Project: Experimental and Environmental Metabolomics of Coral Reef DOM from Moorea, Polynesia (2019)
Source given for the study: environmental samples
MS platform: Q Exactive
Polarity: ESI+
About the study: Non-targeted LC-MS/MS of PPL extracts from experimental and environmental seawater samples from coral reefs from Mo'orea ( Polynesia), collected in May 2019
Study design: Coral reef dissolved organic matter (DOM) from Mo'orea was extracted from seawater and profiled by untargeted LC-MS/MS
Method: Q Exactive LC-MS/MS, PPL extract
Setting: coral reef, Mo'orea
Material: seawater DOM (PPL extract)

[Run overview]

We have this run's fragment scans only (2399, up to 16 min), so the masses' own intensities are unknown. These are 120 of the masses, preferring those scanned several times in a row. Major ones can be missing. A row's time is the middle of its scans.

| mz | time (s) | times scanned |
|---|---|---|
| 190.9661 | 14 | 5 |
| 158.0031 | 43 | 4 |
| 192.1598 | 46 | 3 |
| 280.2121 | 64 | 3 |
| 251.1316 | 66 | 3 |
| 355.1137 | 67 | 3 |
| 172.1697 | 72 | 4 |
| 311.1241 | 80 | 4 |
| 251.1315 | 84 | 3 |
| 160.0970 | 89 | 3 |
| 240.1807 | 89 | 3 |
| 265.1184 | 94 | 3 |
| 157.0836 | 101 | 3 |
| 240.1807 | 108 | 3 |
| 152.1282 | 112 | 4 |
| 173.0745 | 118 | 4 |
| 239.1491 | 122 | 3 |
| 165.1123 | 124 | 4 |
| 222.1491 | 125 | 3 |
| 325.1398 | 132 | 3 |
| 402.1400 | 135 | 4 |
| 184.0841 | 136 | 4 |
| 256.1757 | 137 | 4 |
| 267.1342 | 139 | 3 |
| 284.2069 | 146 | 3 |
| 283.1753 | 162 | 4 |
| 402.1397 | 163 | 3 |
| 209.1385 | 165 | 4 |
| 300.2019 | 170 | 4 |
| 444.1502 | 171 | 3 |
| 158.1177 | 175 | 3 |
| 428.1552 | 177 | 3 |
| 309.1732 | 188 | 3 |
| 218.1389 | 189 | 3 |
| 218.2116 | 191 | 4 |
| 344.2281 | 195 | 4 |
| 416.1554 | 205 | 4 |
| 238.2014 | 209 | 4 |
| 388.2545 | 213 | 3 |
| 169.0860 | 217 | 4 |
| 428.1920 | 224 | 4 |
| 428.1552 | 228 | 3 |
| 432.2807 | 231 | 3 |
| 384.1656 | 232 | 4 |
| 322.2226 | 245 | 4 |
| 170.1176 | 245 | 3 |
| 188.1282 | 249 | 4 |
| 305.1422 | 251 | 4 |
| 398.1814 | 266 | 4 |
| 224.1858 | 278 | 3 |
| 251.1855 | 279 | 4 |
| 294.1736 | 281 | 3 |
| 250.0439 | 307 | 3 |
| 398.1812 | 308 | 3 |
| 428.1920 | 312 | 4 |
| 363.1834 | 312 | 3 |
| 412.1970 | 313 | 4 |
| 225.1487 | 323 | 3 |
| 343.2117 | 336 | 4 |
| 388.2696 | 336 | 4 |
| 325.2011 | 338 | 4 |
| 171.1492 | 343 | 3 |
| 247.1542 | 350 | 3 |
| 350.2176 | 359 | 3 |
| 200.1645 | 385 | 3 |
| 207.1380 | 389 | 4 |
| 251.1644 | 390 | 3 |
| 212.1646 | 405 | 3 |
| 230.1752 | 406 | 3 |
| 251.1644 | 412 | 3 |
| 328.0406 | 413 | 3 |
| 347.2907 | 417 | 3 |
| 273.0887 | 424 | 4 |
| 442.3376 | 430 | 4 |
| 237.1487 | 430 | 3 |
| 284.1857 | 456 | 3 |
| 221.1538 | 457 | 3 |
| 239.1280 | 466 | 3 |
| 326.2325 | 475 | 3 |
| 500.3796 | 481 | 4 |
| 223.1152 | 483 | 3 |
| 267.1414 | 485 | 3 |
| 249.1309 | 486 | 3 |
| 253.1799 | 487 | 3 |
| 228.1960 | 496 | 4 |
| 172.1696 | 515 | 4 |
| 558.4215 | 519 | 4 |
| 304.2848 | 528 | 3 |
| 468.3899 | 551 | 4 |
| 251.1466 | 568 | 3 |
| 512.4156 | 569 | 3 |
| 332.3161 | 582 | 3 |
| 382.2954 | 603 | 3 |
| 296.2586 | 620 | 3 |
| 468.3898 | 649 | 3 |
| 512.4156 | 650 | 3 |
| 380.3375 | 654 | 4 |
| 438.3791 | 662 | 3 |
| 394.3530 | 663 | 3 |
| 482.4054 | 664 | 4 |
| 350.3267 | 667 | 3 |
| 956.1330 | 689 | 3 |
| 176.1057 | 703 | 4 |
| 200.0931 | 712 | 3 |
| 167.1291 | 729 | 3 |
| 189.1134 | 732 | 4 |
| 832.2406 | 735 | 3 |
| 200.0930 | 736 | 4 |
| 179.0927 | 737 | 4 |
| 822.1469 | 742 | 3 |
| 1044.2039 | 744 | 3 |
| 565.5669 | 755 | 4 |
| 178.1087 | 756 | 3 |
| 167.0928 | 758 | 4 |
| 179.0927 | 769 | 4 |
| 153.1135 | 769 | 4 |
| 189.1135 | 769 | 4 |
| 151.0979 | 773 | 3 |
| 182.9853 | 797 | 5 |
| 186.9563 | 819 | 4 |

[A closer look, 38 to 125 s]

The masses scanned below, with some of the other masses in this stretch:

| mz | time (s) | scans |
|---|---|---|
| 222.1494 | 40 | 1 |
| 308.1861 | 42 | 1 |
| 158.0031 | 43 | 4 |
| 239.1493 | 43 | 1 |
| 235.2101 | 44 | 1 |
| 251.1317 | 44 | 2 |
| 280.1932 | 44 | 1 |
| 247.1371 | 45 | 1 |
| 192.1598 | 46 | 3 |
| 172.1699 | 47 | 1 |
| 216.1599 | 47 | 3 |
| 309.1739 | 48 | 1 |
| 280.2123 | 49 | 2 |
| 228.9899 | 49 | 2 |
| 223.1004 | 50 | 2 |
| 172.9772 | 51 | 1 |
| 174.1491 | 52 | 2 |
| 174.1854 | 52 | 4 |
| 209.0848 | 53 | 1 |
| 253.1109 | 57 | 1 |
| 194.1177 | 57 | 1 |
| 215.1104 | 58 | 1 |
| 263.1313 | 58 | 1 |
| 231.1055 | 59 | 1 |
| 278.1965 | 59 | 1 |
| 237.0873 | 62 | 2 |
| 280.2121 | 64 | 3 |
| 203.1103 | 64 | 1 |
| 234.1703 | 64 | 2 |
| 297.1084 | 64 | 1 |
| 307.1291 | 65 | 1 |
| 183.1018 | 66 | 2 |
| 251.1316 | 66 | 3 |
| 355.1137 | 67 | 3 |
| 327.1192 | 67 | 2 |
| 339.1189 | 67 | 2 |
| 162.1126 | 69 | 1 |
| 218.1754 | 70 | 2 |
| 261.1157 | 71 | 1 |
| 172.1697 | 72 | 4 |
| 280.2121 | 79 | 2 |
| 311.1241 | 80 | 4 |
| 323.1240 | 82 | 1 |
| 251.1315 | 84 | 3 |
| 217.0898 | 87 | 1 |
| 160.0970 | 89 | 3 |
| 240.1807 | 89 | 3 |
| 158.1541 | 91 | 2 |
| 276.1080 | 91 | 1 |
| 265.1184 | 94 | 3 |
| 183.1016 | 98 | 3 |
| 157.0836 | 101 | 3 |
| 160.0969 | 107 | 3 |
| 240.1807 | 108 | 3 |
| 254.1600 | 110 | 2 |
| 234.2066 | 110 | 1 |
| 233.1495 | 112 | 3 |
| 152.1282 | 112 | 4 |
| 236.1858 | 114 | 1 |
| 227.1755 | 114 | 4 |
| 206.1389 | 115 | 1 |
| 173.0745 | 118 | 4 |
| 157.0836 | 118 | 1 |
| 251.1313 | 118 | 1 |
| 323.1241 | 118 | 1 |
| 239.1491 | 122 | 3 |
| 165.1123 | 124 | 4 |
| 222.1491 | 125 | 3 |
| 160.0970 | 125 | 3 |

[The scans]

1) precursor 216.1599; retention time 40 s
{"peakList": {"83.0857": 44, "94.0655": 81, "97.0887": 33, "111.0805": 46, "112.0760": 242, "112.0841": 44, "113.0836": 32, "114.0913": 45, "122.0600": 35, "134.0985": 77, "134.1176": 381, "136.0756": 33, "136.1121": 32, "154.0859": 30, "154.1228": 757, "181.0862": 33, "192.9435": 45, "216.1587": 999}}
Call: Ion C11H22NO3+, likely [M+H]+ of C11H21NO3; structure open. Confidence 0.84.
Peaks:
83.0857 C6H11+
94.0655 C6H8N+
111.0805 C7H11O+
112.0760 C6H10NO+
114.0913 C6H12NO+
134.1176 C6H16NO2+ (loss of C5H6O)
136.0756 C8H10NO+
136.1121 C9H14N+
154.1228 C9H16NO+ (loss of C2H6O2)
216.1587 precursor

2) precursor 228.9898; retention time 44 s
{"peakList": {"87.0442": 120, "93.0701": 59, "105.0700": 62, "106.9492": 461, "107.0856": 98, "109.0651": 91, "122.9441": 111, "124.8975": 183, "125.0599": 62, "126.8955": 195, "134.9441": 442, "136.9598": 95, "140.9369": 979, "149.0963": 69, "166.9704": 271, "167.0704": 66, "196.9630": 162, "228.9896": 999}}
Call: Precursor loses CH4O to 196.9630.

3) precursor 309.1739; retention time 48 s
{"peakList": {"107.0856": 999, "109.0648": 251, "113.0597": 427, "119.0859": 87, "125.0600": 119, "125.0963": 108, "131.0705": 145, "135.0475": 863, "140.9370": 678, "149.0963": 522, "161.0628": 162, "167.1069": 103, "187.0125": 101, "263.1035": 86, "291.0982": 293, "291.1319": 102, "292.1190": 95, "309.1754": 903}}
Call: Small ions: 149.0963 C10H13O+, 131.0705 C6H11O3+, 125.0963 C8H13O+, 119.0859 C9H11+, 109.0648 C7H9O+, 107.0856 C8H11+.

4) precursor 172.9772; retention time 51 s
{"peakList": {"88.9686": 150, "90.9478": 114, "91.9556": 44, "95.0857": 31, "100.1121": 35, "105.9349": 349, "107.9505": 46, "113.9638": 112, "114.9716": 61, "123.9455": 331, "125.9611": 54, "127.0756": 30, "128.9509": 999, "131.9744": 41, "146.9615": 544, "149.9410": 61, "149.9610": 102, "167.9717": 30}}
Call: Reads as inorganic or metal-containing ion. Confidence 0.80.

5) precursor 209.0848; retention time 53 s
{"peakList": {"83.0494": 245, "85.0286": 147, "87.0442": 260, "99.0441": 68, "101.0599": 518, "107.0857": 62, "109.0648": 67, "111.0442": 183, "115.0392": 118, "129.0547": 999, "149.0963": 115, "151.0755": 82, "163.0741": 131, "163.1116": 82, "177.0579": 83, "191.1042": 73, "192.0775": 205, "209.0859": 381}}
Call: Tentative formulas, best first: C8H17O4S+, score 0.46. Small ions: 163.1116 C11H15O+, 107.0857 C8H11+, 101.0599 C5H9O2+, 87.0442 C4H7O2+.

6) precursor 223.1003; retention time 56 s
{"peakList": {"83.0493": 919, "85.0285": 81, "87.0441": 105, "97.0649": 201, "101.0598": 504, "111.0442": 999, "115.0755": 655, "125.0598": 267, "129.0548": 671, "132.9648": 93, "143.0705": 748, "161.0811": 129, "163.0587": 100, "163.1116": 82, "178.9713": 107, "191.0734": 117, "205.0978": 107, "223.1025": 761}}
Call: Tentative formulas, best first: C9H19O4S+, score 0.47. Precursor loses CH4O to 191.0734. Small ions: 161.0811 C7H13O4+, 115.0755 C6H11O2+, 101.0598 C5H9O2+, 87.0441 C4H7O2+.

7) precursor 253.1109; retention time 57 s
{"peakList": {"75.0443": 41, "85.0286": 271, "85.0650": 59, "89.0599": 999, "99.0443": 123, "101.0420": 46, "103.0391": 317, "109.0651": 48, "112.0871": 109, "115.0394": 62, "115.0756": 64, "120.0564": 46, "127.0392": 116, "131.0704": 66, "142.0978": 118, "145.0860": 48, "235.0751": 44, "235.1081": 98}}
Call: Small ions: 142.0978 C6H12N3O+, 131.0704 C6H11O3+, 115.0756 C6H11O2+, 112.0871 C5H10N3+, 103.0391 C4H7O3+, 89.0599 C4H9O2+, 85.0650 C5H9O+.

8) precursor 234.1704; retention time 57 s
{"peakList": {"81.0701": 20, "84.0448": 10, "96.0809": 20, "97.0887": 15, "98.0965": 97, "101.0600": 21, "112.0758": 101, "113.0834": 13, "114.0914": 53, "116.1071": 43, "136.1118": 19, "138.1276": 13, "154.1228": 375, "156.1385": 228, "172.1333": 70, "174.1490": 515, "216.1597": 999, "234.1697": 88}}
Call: Ion C11H24NO4+, likely [M+H]+ of C11H23NO4; structure open. Confidence 0.97.
Peaks:
98.0965 C6H12N+
112.0758 C6H10NO+
114.0914 C6H12NO+
116.1071 C6H14NO+
154.1228 C9H16NO+
156.1385 C9H18NO+ (loss of C2H6O3)
172.1333 C9H18NO2+ (loss of C2H6O2)
174.1490 C9H20NO2+ (loss of C2H4O2)
216.1597 C11H22NO3+ (loss of H2O)
234.1697 precursor

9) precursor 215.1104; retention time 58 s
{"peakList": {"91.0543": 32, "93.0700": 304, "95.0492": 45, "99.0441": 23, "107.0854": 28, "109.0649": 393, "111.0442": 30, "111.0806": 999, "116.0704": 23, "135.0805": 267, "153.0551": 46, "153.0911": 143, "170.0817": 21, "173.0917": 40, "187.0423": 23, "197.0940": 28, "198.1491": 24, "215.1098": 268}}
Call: Tentative formulas, best first: C11H19O2S+, score 0.35. Small ions: 111.0806 C7H11O+, 109.0649 C7H9O+, 93.0700 C7H9+.

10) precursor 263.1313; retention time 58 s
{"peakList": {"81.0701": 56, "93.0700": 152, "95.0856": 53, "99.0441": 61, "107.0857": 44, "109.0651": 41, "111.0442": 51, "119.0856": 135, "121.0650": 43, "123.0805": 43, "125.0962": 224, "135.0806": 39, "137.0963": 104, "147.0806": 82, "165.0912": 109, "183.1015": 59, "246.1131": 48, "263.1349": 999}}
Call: Tentative formulas, best first: C12H23O4S+, score 0.76. Top candidate: [M+H]+ of C12H22O4S. If C12H23O4S+: peaks explained: 183.1015 C10H15O3+, 165.0912 C10H13O2+, 147.0806 C10H11O+, 137.0963 C9H13O+, 135.0806 C9H11O+, 125.0962 C8H13O+, 123.0805 C8H11O+, 121.0650 C8H9O+, 119.0856 C9H11+, 111.0442 C6H7O2+, 109.0651 C7H9O+, 107.0857 C8H11+, 99.0441 C5H7O2+, 95.0856 C7H11+, 93.0700 C7H9+, 81.0701 C6H9+.

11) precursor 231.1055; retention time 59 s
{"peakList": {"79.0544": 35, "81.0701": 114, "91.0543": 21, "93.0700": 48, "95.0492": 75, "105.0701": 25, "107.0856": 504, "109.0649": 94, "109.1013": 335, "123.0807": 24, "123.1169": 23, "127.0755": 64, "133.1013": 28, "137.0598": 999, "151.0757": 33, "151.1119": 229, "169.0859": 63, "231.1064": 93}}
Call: Best ion formula, uncertain: C11H19O3S+. Confidence 0.56.
Peaks:
81.0701 C6H9+
93.0700 C7H9+
95.0492 C6H7O+
107.0856 C8H11+
109.0649 C7H9O+
109.1013 C8H13+
127.0755 C7H11O2+
137.0598 C8H9O2+
151.1119 C10H15O+ (loss of CH4O2S)
169.0859 C9H13O3+ (loss of C2H6S)
231.1064 precursor

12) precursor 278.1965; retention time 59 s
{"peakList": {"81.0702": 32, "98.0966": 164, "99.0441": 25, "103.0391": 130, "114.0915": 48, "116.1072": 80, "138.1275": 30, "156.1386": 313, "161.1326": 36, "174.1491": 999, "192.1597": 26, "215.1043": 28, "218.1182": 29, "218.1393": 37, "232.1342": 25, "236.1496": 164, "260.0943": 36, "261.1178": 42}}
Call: Composition C13H28NO5+; not identified further. Confidence 0.97. Class: Carboxylic acids and derivatives.
Peaks:
98.0966 C6H12N+
103.0391 C4H7O3+
114.0915 C6H12NO+
116.1072 C6H14NO+
156.1386 C9H18NO+
174.1491 C9H20NO2+
236.1496 C10H22NO5+ (loss of C3H6)

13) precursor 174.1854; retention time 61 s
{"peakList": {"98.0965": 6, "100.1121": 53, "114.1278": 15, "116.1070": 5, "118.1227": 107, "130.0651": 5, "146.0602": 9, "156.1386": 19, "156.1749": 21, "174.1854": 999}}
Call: Ion C10H24NO+, likely [M+H]+ of C10H23NO; structure open. Confidence 1.00. Class: Organonitrogen compounds.
Ranked candidates for C10H23NO [M+H]+:
2-(dibutylamino)ethanol, CCCCN(CCO)CCCC, p=39%
other, p=61%
Peaks:
100.1121 C6H14N+ (loss of C4H10O)
114.1278 C7H16N+ (loss of C3H8O)
116.1070 C6H14NO+ (loss of C4H10)
118.1227 C6H16NO+ (loss of C4H8)
156.1749 C10H22N+ (loss of H2O)
174.1854 precursor

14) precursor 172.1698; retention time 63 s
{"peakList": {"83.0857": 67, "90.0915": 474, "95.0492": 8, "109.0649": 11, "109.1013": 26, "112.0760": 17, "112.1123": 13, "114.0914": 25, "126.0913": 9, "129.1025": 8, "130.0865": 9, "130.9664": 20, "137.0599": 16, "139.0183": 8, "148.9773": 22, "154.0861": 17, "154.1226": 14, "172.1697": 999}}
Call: Ion C10H22NO+, likely [M+H]+ of C10H21NO; structure open. Confidence 0.95.
Peaks:
83.0857 C6H11+ (loss of C4H11NO)
90.0915 C4H12NO+ (loss of C6H10)
109.1013 C8H13+
114.0914 C6H12NO+ (loss of C4H10)
172.1697 precursor

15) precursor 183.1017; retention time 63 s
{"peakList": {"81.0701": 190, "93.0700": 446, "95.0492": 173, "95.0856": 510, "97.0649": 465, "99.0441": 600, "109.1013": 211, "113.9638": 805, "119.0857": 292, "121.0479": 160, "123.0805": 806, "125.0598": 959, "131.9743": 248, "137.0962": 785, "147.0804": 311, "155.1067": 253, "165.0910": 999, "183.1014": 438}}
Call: Composition C10H15O3+; not identified further. Confidence 1.00.
Peaks:
81.0701 C6H9+
93.0700 C7H9+ (loss of C3H6O3)
95.0492 C6H7O+ (loss of C4H8O2)
95.0856 C7H11+ (loss of C3H4O3)
97.0649 C6H9O+ (loss of C4H6O2)
99.0441 C5H7O2+ (loss of C5H8O)
109.1013 C8H13+ (loss of C2H2O3)
119.0857 C9H11+ (loss of CH2O2 + H2O)
123.0805 C8H11O+ (loss of C2H4O2)
125.0598 C7H9O2+ (loss of C3H6O)
137.0962 C9H13O+ (loss of CH2O2)
147.0804 C10H11O+ (loss of 2 H2O)
155.1067 C9H15O2+ (loss of CO)
165.0910 C10H13O2+ (loss of H2O)
183.1014 precursor

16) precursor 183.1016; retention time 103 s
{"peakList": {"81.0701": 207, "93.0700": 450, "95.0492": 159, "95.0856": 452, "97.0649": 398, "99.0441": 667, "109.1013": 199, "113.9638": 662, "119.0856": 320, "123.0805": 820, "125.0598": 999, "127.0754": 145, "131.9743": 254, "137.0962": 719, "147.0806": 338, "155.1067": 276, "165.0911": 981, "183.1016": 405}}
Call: Composition C10H15O3+; not identified further. Confidence 1.00.
Peaks:
81.0701 C6H9+
93.0700 C7H9+ (loss of C3H6O3)
95.0492 C6H7O+ (loss of C4H8O2)
95.0856 C7H11+ (loss of C3H4O3)
97.0649 C6H9O+ (loss of C4H6O2)
99.0441 C5H7O2+ (loss of C5H8O)
109.1013 C8H13+ (loss of C2H2O3)
119.0856 C9H11+ (loss of CH2O2 + H2O)
123.0805 C8H11O+ (loss of C2H4O2)
125.0598 C7H9O2+ (loss of C3H6O)
127.0754 C7H11O2+ (loss of C3H4O)
137.0962 C9H13O+ (loss of CH2O2)
147.0806 C10H11O+ (loss of 2 H2O)
155.1067 C9H15O2+ (loss of CO)
165.0911 C10H13O2+ (loss of H2O)
183.1016 precursor

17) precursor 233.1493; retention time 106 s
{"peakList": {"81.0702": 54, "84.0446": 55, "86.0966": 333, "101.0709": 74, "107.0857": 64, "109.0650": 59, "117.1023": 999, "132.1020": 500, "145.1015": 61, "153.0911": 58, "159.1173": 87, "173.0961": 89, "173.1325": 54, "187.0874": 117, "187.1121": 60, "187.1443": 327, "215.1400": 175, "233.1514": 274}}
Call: Ion C10H21N2O4+, likely [M+H]+ of C10H20N2O4; structure open. Confidence 0.96. Class: Carboxylic acids and derivatives.
Ranked candidates for C10H20N2O4 [M+H]+:
Threonylleucine, CC(C)CC(NC(=O)C(N)C(C)O)C(=O)O, p=8%
Thr-Ile, CCC(C)C(NC(=O)C(N)C(C)O)C(=O)O, p=3%
other, p=89%
Peaks:
81.0702 C6H9+
84.0446 C4H6NO+
86.0966 C5H12N+
101.0709 C4H9N2O+
107.0857 C8H11+
109.0650 C7H9O+
117.1023 C5H13N2O+
132.1020 C6H14NO2+
153.0911 C9H13O2+
187.1443 C9H19N2O2+ (loss of CH2O2)
215.1400 C10H19N2O3+ (loss of H2O)
233.1514 precursor

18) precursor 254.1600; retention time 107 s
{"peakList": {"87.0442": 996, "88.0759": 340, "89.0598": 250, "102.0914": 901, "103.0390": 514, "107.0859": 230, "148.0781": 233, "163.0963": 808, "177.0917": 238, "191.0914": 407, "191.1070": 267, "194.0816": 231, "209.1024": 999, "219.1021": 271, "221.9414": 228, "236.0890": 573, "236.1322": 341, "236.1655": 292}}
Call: Composition C10H24NO6+; not identified further. Confidence 0.98.
Peaks:
87.0442 C4H7O2+
89.0598 C4H9O2+
103.0390 C4H7O3+
107.0859 C8H11+
163.0963 C7H15O4+ (loss of C3H9NO2)
191.0914 C8H15O5+
209.1024 C8H17O6+ (loss of C2H7N)

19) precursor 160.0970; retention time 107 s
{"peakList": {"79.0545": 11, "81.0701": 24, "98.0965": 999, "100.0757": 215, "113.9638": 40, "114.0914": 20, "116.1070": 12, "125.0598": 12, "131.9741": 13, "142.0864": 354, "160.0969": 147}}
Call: Ion C7H14NO3+, likely [M+H]+ of C7H13NO3; structure open. Confidence 0.93.
Ranked candidates for C7H13NO3 [M+H]+:
7-amino-3-oxoheptanoic acid, NCCCCC(=O)CC(=O)O, p=10%
other, p=90%
Peaks:
98.0965 C6H12N+ (loss of CH2O3)
100.0757 C5H10NO+ (loss of C2H4O2)
142.0864 C7H12NO2+ (loss of H2O)
160.0969 precursor

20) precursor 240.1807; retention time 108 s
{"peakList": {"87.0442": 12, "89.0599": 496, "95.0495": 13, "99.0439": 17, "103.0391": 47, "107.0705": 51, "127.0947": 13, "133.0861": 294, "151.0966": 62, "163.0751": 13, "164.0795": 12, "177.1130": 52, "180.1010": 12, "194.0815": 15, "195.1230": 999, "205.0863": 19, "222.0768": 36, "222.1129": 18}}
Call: Ion C10H26NO5+, likely [M+NH4]+ of C10H22O5; structure open. Confidence 0.94. Class: Organooxygen compounds.
Ranked candidates for C10H22O5 [M+NH4]+:
3,6,9,12-Tetraoxatetradecan-1-ol, CCOCCOCCOCCOCCO, p=43%
other, p=57%
Peaks:
89.0599 C4H9O2+
103.0391 C4H7O3+
107.0705 C4H11O3+
151.0966 C6H15O4+ (loss of C4H11NO)
177.1130 C8H17O4+
195.1230 C8H19O5+ (loss of C2H7N)

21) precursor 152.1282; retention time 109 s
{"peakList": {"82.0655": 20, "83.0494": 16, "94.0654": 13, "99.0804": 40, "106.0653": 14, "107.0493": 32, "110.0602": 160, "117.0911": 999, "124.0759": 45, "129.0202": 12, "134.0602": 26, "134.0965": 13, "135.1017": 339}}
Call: Ion C6H18NO3+, likely [M+NH4]+ of C6H14O3; structure open. Confidence 0.99.
Ranked candidates for C6H14O3 [M+NH4]+:
Trimethylolpropane, CCC(CO)(CO)CO, p=25%
1,1'-oxydi-2-propanol, CC(O)COCC(C)O, p=13%
3-(3-hydroxypropoxy)propan-1-ol, OCCCOCCCO, p=3%
other, p=59%
Peaks:
117.0911 C6H13O2+ (loss of H2O + NH3)
135.1017 C6H15O3+ (loss of NH3)

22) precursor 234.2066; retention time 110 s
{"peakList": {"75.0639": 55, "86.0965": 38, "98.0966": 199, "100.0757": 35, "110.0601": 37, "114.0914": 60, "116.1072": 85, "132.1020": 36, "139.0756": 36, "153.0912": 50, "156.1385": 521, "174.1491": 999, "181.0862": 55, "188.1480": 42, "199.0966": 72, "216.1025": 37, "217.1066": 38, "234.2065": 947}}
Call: Ion C12H28NO3+, likely [M+H]+ of C12H27NO3; structure open. Confidence 0.96.
Peaks:
98.0966 C6H12N+
114.0914 C6H12NO+
116.1072 C6H14NO+
156.1385 C9H18NO+
174.1491 C9H20NO2+ (loss of C3H8O)
234.2065 precursor

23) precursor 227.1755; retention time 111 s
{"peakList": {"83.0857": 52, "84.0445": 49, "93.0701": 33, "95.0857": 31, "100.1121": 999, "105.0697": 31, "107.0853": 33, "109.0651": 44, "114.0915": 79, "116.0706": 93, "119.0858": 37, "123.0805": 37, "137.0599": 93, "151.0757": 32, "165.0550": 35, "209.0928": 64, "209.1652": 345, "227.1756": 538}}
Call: Composition C12H23N2O2+; not identified further. Confidence 0.95.
Peaks:
83.0857 C6H11+
84.0445 C4H6NO+
100.1121 C6H14N+
109.0651 C7H9O+
114.0915 C6H12NO+
116.0706 C5H10NO2+
209.1652 C12H21N2O+ (loss of H2O)
227.1756 precursor

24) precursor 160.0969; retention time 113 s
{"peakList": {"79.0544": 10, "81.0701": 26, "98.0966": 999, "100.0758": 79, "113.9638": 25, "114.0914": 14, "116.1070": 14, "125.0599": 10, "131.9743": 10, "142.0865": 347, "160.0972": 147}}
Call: Ion C7H14NO3+, likely [M+H]+ of C7H13NO3; structure open. Confidence 0.93.
Ranked candidates for C7H13NO3 [M+H]+:
7-amino-3-oxoheptanoic acid, NCCCCC(=O)CC(=O)O, p=10%
other, p=90%
Peaks:
98.0966 C6H12N+ (loss of CH2O3)
100.0758 C5H10NO+ (loss of C2H4O2)
142.0865 C7H12NO2+ (loss of H2O)
160.0972 precursor

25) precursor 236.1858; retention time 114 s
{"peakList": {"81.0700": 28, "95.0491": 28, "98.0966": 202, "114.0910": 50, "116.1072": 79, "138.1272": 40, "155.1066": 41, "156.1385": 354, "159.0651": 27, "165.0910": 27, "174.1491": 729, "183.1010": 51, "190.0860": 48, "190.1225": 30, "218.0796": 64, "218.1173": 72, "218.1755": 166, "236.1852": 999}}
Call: Composition C11H26NO4+; not identified further. Confidence 1.00.
Peaks:
98.0966 C6H12N+
114.0910 C6H12NO+
116.1072 C6H14NO+
138.1272 C9H16N+
155.1066 C9H15O2+
156.1385 C9H18NO+
174.1491 C9H20NO2+ (loss of C2H6O2)
218.1755 C11H24NO3+ (loss of H2O)
236.1852 precursor

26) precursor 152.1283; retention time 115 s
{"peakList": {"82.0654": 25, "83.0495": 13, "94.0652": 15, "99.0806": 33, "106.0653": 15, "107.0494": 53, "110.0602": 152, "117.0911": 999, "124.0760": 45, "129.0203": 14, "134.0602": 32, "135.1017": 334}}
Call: Ion C6H18NO3+, likely [M+NH4]+ of C6H14O3; structure open. Confidence 0.99.
Ranked candidates for C6H14O3 [M+NH4]+:
Trimethylolpropane, CCC(CO)(CO)CO, p=25%
1,1'-oxydi-2-propanol, CC(O)COCC(C)O, p=13%
3-(3-hydroxypropoxy)propan-1-ol, OCCCOCCCO, p=3%
other, p=59%
Peaks:
117.0911 C6H13O2+ (loss of H2O + NH3)
135.1017 C6H15O3+ (loss of NH3)

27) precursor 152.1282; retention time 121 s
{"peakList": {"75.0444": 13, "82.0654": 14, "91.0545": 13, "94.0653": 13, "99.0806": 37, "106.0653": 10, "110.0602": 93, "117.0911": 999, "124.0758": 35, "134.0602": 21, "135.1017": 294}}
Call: Ion C6H18NO3+, likely [M+NH4]+ of C6H14O3; structure open. Confidence 0.99.
Ranked candidates for C6H14O3 [M+NH4]+:
Trimethylolpropane, CCC(CO)(CO)CO, p=25%
1,1'-oxydi-2-propanol, CC(O)COCC(C)O, p=13%
3-(3-hydroxypropoxy)propan-1-ol, OCCCOCCCO, p=3%
other, p=59%
Peaks:
117.0911 C6H13O2+ (loss of H2O + NH3)
135.1017 C6H15O3+ (loss of NH3)

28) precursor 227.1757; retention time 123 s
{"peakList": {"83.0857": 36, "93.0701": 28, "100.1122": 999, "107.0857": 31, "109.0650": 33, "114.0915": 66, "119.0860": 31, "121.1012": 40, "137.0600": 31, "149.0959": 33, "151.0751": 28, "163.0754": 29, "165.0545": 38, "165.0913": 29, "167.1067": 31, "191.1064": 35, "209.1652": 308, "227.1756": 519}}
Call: Composition C12H23N2O2+; not identified further. Confidence 1.00.
Peaks:
100.1122 C6H14N+
114.0915 C6H12NO+
209.1652 C12H21N2O+ (loss of H2O)
227.1756 precursor

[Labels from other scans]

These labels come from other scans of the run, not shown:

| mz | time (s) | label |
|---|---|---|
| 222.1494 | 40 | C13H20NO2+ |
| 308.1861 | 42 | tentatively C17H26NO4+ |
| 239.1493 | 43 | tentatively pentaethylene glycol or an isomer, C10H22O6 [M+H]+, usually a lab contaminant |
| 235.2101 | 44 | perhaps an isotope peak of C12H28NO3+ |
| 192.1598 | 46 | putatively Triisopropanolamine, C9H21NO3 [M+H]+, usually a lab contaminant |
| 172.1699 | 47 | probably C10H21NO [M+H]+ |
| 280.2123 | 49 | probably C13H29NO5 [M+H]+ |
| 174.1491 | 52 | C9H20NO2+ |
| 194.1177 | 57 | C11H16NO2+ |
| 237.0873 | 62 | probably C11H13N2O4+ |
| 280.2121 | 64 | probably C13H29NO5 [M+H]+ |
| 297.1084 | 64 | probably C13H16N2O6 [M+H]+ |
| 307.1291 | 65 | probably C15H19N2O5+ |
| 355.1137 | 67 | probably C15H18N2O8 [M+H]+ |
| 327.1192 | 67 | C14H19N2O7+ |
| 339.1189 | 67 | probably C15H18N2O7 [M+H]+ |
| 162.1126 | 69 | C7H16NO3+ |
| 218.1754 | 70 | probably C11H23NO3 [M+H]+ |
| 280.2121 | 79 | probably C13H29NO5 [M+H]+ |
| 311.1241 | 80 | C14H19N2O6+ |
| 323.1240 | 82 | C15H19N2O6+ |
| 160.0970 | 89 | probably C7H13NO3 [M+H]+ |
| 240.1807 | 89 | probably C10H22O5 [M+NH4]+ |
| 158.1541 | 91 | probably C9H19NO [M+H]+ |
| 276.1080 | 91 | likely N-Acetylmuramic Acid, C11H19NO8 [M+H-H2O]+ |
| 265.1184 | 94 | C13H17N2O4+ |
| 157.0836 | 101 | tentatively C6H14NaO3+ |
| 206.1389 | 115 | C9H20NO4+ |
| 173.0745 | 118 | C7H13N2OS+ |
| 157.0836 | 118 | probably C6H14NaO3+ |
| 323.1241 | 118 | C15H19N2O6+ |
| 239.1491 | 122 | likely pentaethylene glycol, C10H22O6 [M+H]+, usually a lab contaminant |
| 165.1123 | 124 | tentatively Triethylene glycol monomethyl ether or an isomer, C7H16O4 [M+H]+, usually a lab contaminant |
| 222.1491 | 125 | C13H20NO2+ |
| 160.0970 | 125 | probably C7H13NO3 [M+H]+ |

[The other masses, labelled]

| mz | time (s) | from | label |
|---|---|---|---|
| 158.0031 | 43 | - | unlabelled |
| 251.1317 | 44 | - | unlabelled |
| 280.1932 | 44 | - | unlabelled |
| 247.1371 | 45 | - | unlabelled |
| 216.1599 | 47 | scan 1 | probably C11H21NO3 [M+H]+ |
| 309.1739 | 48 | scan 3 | unlabelled |
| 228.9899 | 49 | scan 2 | unlabelled |
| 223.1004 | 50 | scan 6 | unlabelled |
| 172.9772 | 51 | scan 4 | probably an inorganic or metal-containing ion |
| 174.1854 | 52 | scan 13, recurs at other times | probably C10H23NO [M+H]+ (perhaps background, or a peak's tail) |
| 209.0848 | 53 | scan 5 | unlabelled |
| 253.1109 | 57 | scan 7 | unlabelled |
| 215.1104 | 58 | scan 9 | unlabelled |
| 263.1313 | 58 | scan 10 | unlabelled |
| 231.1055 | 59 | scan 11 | tentatively C11H19O3S+ |
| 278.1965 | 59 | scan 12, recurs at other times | C13H28NO5+ (perhaps background, or a peak's tail) |
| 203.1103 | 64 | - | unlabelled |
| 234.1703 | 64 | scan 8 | probably C11H23NO4 [M+H]+ |
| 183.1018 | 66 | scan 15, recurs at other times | C10H15O3+ (perhaps background, or a peak's tail) |
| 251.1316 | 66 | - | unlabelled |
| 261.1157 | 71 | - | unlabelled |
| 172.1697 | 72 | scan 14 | probably C10H21NO [M+H]+ |
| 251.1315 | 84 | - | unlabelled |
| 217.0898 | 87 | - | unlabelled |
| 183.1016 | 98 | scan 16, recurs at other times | C10H15O3+ (perhaps background, or a peak's tail) |
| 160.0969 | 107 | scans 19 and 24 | probably C7H13NO3 [M+H]+ |
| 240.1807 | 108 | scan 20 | probably C10H22O5 [M+NH4]+ |
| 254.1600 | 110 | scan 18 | C10H24NO6+ |
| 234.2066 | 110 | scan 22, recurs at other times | probably C12H27NO3 [M+H]+ (perhaps background, or a peak's tail) |
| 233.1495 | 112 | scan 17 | probably C10H20N2O4 [M+H]+ |
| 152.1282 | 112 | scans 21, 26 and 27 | probably C6H14O3 [M+NH4]+ |
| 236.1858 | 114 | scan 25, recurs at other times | C11H26NO4+ (perhaps background, or a peak's tail) |
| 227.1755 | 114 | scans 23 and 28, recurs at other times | C12H23N2O2+ (perhaps background, or a peak's tail) |
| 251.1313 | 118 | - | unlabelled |